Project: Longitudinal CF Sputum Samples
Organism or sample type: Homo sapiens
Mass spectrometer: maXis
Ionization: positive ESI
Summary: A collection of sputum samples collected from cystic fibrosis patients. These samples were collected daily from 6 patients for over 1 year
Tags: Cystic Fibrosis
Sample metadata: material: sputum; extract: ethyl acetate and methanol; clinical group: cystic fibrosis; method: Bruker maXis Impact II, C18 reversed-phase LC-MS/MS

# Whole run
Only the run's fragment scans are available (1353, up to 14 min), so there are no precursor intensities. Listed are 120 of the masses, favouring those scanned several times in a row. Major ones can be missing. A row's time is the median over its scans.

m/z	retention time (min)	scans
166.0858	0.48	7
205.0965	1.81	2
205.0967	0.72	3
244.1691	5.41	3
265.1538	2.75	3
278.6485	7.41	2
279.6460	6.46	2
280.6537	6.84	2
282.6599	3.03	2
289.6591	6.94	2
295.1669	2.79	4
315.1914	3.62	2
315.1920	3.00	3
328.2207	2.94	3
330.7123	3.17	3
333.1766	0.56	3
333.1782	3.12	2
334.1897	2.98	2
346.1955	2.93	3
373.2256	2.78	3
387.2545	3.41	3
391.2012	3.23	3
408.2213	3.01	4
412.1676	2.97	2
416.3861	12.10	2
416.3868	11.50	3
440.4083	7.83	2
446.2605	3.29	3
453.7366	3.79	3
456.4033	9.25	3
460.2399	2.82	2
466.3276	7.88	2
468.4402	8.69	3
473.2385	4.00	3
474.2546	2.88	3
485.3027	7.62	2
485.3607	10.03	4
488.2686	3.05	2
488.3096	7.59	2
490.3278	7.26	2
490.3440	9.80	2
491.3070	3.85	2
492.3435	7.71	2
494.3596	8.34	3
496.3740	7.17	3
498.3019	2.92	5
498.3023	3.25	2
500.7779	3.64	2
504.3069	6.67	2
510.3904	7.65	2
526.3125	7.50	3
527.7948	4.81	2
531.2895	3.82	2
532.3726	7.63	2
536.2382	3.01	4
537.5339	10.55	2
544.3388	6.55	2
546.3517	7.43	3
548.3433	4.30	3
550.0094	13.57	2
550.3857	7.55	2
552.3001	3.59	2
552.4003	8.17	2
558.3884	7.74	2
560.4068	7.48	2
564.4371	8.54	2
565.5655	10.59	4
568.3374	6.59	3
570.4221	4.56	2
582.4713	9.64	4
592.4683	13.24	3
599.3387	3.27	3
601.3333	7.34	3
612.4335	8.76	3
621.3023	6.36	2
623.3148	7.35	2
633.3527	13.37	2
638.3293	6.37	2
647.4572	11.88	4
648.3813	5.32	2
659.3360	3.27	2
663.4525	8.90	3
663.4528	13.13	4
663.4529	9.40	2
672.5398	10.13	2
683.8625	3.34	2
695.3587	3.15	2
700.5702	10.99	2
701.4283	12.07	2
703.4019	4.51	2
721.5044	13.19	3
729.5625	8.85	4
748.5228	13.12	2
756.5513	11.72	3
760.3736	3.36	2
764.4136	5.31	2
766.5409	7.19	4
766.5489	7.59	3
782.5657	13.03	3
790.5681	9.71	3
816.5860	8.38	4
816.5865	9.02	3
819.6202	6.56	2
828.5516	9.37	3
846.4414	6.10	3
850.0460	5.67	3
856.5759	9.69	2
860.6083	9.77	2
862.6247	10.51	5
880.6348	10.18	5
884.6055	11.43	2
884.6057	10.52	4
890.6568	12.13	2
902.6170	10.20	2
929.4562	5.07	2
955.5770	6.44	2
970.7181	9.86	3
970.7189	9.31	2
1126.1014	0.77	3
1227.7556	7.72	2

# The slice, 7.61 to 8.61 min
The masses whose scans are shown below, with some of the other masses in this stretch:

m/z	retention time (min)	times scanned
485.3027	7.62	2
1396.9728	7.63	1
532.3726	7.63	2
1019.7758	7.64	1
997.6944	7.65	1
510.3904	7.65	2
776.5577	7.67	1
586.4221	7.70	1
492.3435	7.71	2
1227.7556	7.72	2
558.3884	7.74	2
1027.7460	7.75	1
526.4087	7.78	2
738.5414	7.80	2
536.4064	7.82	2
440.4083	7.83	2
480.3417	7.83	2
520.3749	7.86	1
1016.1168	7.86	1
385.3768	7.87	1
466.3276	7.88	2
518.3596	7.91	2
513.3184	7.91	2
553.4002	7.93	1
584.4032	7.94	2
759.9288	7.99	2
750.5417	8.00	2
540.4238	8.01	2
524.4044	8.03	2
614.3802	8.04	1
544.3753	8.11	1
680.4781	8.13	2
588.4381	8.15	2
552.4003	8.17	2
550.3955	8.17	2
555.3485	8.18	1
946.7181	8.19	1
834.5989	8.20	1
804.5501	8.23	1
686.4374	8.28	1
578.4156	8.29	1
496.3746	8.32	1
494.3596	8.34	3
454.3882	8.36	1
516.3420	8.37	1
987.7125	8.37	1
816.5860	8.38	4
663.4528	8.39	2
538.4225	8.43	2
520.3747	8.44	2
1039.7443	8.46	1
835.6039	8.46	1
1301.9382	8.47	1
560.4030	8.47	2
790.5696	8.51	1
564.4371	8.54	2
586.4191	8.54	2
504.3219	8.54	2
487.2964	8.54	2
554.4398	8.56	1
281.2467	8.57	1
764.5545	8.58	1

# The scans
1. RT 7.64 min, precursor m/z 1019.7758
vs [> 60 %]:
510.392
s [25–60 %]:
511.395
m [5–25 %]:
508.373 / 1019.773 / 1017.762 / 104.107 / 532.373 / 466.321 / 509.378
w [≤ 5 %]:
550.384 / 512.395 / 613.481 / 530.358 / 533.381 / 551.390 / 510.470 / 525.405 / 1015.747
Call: Tentative composition C52H113N2O12P2+. This ion alone may not settle the call. Estimated probability 0.83.
Annotated peaks: 104.107: C5H14NO+ | 508.373: C26H55NO6P+ | 1019.773: precursor

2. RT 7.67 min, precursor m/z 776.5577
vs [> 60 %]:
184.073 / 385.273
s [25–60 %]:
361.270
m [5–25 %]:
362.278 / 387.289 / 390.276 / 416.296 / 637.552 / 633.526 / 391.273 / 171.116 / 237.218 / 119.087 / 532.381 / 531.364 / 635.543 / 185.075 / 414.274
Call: Tentative composition C45H79NO7P+. Estimated probability 0.75.
Annotated peaks: 171.116: C13H15+ | 184.073: C5H15NO4P+ | 385.273: C25H37O3+ | 387.289: C25H39O3+ | 416.296: C29H38NO+ | 633.526: C43H69O3+ | 637.552: C43H73O3+ loss of C2H6NO4P

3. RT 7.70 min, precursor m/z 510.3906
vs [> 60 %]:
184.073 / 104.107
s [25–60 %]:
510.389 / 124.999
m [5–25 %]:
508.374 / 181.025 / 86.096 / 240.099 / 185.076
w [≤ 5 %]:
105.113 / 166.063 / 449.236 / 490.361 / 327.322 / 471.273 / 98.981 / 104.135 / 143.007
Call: [M+H]+ of C26H56NO6P. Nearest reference: LPC O-18:0; the fit is partial. Branching and the place of the chain on the backbone are not determined.
Annotated peaks: 104.107: C5H14NO+ | 124.999: C2H6O4P+ | 181.025: C5H10O5P+ | 184.073: C5H15NO4P+ | 240.099: C8H19NO5P+ | 510.389: precursor

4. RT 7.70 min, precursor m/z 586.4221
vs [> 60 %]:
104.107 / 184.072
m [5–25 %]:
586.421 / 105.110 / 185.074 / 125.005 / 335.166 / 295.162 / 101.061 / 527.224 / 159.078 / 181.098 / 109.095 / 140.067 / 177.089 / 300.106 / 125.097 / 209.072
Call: Tentative composition C32H61NO6P+. Estimated probability 0.89. Likely class: Glycerophospholipids.
Annotated peaks: 104.107: C5H14NO+ | 125.097: C8H13O+ | 181.098: C7H18O3P+ | 184.072: C5H15NO4P+ | 586.421: precursor

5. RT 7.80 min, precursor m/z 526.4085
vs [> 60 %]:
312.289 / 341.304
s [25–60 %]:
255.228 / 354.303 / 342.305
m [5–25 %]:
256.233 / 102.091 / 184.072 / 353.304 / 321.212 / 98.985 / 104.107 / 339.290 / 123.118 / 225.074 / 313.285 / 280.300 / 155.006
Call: Low-mass fragments fit 104.107 C5H14NO+.

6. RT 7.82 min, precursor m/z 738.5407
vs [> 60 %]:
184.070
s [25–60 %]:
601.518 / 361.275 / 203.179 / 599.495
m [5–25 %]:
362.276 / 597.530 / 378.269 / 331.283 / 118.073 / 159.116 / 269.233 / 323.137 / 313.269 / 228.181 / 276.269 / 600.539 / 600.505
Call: Tentative composition C42H77NO7P+.

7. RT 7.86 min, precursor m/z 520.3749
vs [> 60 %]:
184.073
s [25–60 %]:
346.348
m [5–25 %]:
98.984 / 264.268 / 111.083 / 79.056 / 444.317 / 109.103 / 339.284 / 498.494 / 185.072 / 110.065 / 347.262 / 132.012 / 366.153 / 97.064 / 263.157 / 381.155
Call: Tentative composition C27H55NO6P+. Estimated probability 0.86.
Annotated peaks: 97.064: C6H9O+ | 98.984: H4O4P+ | 184.073: C5H15NO4P+ | 264.268: C18H34N+ | 346.348: C24H44N+

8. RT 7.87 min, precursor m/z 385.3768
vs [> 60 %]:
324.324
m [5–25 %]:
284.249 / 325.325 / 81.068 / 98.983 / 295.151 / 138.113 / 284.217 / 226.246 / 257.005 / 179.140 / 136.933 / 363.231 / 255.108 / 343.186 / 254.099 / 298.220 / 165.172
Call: Tentative composition C23H49N2O2+. A better scan would help confirm this. Estimated probability 0.64.
Annotated peaks: 324.324: C21H42NO+ loss of C2H7NO

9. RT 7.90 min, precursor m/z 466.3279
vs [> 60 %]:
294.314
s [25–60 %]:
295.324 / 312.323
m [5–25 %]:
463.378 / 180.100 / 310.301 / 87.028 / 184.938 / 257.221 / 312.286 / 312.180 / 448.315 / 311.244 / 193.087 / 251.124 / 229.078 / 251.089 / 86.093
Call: Likely the lipid LPE O-18:1 (C23H48NO6P, [M+H]+). Estimated probability 0.75.
Annotated peaks: 294.314: C20H40N+ loss of C3H9O6P | 448.315: C23H47NO5P+ loss of H2O

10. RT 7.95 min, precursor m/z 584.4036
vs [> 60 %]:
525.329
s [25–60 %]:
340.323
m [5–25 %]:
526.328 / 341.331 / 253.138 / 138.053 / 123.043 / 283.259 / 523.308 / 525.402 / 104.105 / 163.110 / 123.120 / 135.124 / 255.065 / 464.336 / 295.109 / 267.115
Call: A weak lead: LPC O-22:2, C30H60NO6P, [M+Na]+. A better scan would help confirm this. Estimated probability 0.69.
Annotated peaks: 123.043: C7H7O2+ | 138.053: C5H9NNaO2+ | 525.329: C27H51NaO6P+ loss of C3H9N | 525.402: C29H59NaO4P+ loss of CHNO2

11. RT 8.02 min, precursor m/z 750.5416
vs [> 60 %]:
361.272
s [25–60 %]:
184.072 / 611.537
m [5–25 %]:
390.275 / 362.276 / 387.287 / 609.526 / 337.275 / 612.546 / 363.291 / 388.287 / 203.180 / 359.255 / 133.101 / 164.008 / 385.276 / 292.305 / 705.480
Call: Ion formula C43H77NO7P+; adduct and structure open. A better scan would help confirm this. Estimated probability 0.97.
Annotated peaks: 133.101: C10H13+ | 184.072: C5H15NO4P+ | 203.180: C15H23+ | 337.275: C24H35N+• | 359.255: C23H35O3+ | 361.272: C23H37O3+ | 363.291: C26H37N+• | 387.287: C25H39O3+ | 390.275: C20H41NO4P+ | 611.537: C41H71O3+ loss of C2H6NO4P | 705.480: C41H70O7P+ loss of C2H7N

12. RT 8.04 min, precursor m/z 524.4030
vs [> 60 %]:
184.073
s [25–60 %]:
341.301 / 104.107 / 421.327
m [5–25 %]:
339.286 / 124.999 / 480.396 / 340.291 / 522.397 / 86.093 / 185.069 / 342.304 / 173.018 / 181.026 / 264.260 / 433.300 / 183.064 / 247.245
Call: Ion formula C27H59NO6P+; adduct and structure open. A better scan would help confirm this.

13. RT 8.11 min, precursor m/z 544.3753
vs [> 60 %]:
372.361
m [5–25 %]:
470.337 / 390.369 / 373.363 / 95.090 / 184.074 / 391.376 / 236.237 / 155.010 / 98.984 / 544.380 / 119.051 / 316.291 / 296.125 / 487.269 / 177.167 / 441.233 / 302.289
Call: Tentative composition C29H55NO6P+. Estimated probability 0.57.
Annotated peaks: 98.984: H4O4P+ | 155.010: C3H8O5P+ | 184.074: C5H15NO4P+ | 236.237: C16H30N+ | 296.125: C11H23NO6P+ | 372.361: C26H46N+ loss of C3H9O6P | 470.337: C26H49NO4P+ loss of C3H6O2 | 544.380: precursor

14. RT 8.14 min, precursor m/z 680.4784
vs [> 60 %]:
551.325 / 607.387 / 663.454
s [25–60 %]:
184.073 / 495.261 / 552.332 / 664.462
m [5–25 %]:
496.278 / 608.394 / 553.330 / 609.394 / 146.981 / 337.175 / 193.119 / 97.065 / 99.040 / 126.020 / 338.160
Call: Tentative composition C42H67NO4P+. Estimated probability 0.59.
Annotated peaks: 97.065: C6H9O+ | 184.073: C5H15NO4P+ | 551.325: C34H48O4P+ loss of C8H19N | 552.332: C34H49O4P+• | 607.387: C38H56O4P+ loss of C4H11N | 663.454: C42H64O4P+ loss of NH3 | 664.462: C42H65O4P+•

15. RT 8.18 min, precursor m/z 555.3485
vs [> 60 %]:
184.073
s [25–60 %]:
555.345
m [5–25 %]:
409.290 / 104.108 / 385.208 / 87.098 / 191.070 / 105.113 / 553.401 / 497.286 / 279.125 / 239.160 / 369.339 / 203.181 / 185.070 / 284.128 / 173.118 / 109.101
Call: Precursor loses C6H10O4 to 409.290. Low-mass fragments fit 109.101 C8H13+, 104.108 C5H14NO+. Often a marker: 104.108 (choline); isomers are possible.

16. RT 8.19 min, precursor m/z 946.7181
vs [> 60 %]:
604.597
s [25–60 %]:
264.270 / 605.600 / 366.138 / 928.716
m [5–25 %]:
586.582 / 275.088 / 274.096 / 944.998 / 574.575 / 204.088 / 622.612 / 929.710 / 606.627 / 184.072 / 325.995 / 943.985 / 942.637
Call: Tentative composition C52H100NO13+.

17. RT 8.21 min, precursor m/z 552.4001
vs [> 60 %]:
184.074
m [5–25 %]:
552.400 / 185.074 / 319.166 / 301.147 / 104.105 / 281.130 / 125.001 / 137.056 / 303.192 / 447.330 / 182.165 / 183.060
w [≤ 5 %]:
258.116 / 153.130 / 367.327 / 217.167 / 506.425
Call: A weak lead: PC O-20:0, C28H58NO7P, [M+H]+. Estimated probability 0.65.
Annotated peaks: 184.074: C5H15NO4P+ | 552.400: precursor

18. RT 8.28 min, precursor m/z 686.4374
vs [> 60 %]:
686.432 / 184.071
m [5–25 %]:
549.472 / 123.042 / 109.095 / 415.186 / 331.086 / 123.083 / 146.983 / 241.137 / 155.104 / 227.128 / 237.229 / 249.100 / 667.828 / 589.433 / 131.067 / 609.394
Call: Tentative composition C36H65NO9P+. A better scan would help confirm this.

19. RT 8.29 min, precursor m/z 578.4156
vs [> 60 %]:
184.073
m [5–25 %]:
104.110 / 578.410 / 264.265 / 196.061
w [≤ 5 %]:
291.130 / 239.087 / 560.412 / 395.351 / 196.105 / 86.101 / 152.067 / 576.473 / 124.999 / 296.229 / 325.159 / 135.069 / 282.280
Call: Likely formula C30H60NO7P ([M+H]+, ion C30H61NO7P+). Estimated probability 0.98.
Annotated peaks: 184.073: C5H15NO4P+ | 196.061: C9H10NO4+ | 578.410: precursor

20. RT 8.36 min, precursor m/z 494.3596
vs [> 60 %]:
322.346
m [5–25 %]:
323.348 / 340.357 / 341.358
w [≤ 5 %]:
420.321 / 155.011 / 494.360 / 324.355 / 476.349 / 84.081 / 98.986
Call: Lipid LPE O-20:1 (C25H52NO6P, [M+H]+), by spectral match.
Annotated peaks: 155.011: C3H8O5P+ | 322.346: C22H44N+ loss of C3H9O6P | 340.357: C22H46NO+ loss of C3H7O5P | 420.321: C22H47NO4P+ loss of C3H6O2 | 476.349: C25H51NO5P+ loss of H2O | 494.360: precursor

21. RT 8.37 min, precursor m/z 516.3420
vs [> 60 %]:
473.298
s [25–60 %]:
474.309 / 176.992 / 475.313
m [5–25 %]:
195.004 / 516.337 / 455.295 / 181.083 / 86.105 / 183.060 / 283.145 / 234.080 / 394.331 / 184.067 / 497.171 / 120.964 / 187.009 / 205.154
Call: Elutes with scan 20, and together they fit one molecule, C25H52NO6P, as [M+H]+ there and [M+Na]+ here. A weak lead: LPE O-20:1, C25H52NO6P, [M+Na]+. Estimated probability 0.58.
Annotated peaks: 176.992: C3H7NaO5P+ | 181.083: C8H14NaO3+ | 394.331: C24H44NO3+ | 473.298: C23H47NaO6P+ loss of C2H5N | 475.313: C23H49NaO6P+ loss of C2H3N | 516.337: precursor

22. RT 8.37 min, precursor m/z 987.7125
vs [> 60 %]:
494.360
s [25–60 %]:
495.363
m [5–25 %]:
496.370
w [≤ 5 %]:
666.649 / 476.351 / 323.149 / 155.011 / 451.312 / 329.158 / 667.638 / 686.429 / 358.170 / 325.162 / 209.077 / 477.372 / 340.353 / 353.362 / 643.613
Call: Appears at about the same time as scan 20, and the two masses fit one molecule, C25H52NO6P, as [M+H]+ there and [2M+H]+ here. The ion is then C50H105N2O12P2+.

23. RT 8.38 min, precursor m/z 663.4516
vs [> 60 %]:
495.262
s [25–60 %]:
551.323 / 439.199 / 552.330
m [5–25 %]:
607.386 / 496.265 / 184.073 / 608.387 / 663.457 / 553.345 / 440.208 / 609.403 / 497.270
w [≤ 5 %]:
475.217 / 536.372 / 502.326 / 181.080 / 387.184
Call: Likely Tris(2,4-di-tert-butylphenyl)phosphate, CC(C)(C)c1ccc(OP(=O)(Oc2ccc(C(C)(C)C)cc2C(C)(C)C)Oc2ccc(C(C)(C)C)cc2C(C)(C)C)c(C(C)(C)C)c1 or a close isomer (C42H63O4P, [M+H]+).

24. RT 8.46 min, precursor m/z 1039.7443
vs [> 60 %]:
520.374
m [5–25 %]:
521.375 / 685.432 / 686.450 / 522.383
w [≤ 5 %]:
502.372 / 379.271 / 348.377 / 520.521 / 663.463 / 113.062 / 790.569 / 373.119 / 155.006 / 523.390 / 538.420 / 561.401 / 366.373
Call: Tentative composition C61H104N2O9P+. Some main peaks are unassigned, so the spectrum may be mixed.

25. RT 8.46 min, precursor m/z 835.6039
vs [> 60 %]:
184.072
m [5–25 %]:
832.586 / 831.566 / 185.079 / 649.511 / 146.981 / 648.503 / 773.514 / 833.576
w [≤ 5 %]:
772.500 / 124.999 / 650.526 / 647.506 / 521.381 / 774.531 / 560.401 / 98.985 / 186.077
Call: A weak lead: PC 40:6, C48H84NO8P, [M+H]+. The selected precursor is its M+1 isotope peak. Estimated probability 0.60.

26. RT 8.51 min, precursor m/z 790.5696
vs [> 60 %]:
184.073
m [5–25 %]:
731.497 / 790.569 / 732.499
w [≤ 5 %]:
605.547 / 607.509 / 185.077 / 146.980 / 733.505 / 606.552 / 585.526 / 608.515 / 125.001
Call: Tentative composition C44H82NNaO7P+. Estimated probability 0.74.
Annotated peaks: 731.497: C41H73NaO7P+ loss of C3H9N | 790.569: precursor

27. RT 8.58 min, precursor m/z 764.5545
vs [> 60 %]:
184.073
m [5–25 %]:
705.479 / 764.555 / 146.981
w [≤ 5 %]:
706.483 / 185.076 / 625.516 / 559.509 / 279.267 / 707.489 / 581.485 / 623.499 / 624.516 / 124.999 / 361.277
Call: Tentative composition C42H80NNaO7P+. Estimated probability 0.64.
Annotated peaks: 146.981: C2H5NaO4P+ | 705.479: C39H71NaO7P+ loss of C3H9N | 764.555: precursor

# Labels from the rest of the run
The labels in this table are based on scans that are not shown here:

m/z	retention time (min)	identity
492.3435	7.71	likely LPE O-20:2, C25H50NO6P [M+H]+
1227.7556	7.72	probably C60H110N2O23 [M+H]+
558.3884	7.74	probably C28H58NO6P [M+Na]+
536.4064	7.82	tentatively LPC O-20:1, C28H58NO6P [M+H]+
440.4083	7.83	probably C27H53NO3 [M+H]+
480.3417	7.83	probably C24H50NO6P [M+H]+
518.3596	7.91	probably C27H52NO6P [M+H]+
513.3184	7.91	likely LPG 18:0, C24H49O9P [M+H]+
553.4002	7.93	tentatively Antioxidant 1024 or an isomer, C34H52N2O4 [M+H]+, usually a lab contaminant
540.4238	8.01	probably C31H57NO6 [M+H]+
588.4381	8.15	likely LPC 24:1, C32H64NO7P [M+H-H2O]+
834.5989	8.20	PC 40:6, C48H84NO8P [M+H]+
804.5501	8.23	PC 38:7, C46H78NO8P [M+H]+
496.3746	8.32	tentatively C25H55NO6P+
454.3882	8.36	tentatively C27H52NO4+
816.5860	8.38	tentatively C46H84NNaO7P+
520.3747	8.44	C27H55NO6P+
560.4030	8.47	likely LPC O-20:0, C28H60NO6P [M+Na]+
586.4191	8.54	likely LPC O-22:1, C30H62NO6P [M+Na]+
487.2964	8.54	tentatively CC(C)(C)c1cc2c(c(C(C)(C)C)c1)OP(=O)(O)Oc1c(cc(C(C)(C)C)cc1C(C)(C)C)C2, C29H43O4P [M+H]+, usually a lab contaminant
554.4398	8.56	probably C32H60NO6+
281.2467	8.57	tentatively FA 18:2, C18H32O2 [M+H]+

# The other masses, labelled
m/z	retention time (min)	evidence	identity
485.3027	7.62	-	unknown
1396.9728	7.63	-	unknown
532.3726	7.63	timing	probably [M+Na]+ of the molecule that gives 510.3904 (tentatively LPC O-18:0 or an isomer)
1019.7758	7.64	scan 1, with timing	probably [2M+H]+ of the molecule that gives 510.3904 (tentatively LPC O-18:0 or an isomer)
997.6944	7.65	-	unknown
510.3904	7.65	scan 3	tentatively LPC O-18:0 or an isomer, C26H56NO6P [M+H]+
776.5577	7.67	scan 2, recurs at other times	tentatively C45H79NO7P+ (perhaps background, or a peak's tail)
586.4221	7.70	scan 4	tentatively C32H61NO6P+
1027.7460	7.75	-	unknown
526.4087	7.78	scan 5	unknown
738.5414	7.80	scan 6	tentatively C42H77NO7P+
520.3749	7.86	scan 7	tentatively C27H55NO6P+
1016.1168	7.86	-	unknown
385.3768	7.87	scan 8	tentatively C23H49N2O2+
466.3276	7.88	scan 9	likely LPE O-18:1, C23H48NO6P [M+H]+
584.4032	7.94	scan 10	tentatively LPC O-22:2, C30H60NO6P [M+Na]+
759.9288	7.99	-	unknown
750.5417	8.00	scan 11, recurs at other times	probably C43H77NO7P+ (perhaps background, or a peak's tail)
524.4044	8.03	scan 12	probably C27H59NO6P+
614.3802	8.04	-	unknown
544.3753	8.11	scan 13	tentatively C29H55NO6P+
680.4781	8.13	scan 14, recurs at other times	tentatively C42H67NO4P+ (perhaps background, or a peak's tail)
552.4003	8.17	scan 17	tentatively PC O-20:0, C28H58NO7P [M+H]+
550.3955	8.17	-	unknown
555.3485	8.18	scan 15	unknown
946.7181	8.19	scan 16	tentatively C52H100NO13+
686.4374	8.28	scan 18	tentatively C36H65NO9P+
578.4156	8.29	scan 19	probably C30H60NO7P [M+H]+
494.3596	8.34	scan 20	putatively LPE O-20:1, C25H52NO6P [M+H]+
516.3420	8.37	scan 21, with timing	probably [M+Na]+ of the molecule that gives 494.3596 (putatively LPE O-20:1)
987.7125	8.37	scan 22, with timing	probably [2M+H]+ of the molecule that gives 494.3596 (putatively LPE O-20:1)
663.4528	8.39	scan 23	likely Tris(2,4-di-tert-butylphenyl)phosphate or an isomer, C42H63O4P [M+H]+, usually a lab contaminant
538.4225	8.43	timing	probably [M+H]+ of the molecule that gives 560.4030 (likely LPC O-20:0)
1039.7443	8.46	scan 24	tentatively C61H104N2O9P+ (the spectrum may be mixed)
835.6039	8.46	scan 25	perhaps an isotope peak of C48H85NO8P+
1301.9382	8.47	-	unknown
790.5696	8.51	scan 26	tentatively C44H82NNaO7P+
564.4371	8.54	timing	probably [M+H]+ of the molecule that gives 586.4191 (likely LPC O-22:1)
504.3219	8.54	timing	probably [M+NH4]+ of the molecule that gives 487.2964 (C29H43O4P), usually a lab contaminant
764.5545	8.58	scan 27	tentatively C42H80NNaO7P+

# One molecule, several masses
- At 7.65 min, 3 masses probably come from one molecule, tentatively LPC O-18:0 or an isomer (C26H56NO6P): 510.3904 [M+H]+, 532.3726 [M+Na]+ and 1019.7758 [2M+H]+.
- At 8.34 min, 3 masses probably come from one molecule, putatively LPE O-20:1 (C25H52NO6P): 494.3596 [M+H]+, 516.3420 [M+Na]+ and 987.7125 [2M+H]+.
- At 8.47 min, 2 masses probably come from one molecule, likely LPC O-20:0 (C28H60NO6P): 560.4030 [M+Na]+ and 538.4225 [M+H]+.
- At 8.54 min, 2 masses probably come from one molecule, likely LPC O-22:1 (C30H62NO6P): 586.4191 [M+Na]+ and 564.4371 [M+H]+.
- At 8.54 min, 2 masses probably come from one molecule, tentatively CC(C)(C)c1cc2c(c(C(C)(C)C)c1)OP(=O)(O)Oc1c(cc(C(C)(C)C)cc1C(C)(C)C)C2 (C29H43O4P), usually a lab contaminant: 487.2964 [M+H]+ and 504.3219 [M+NH4]+.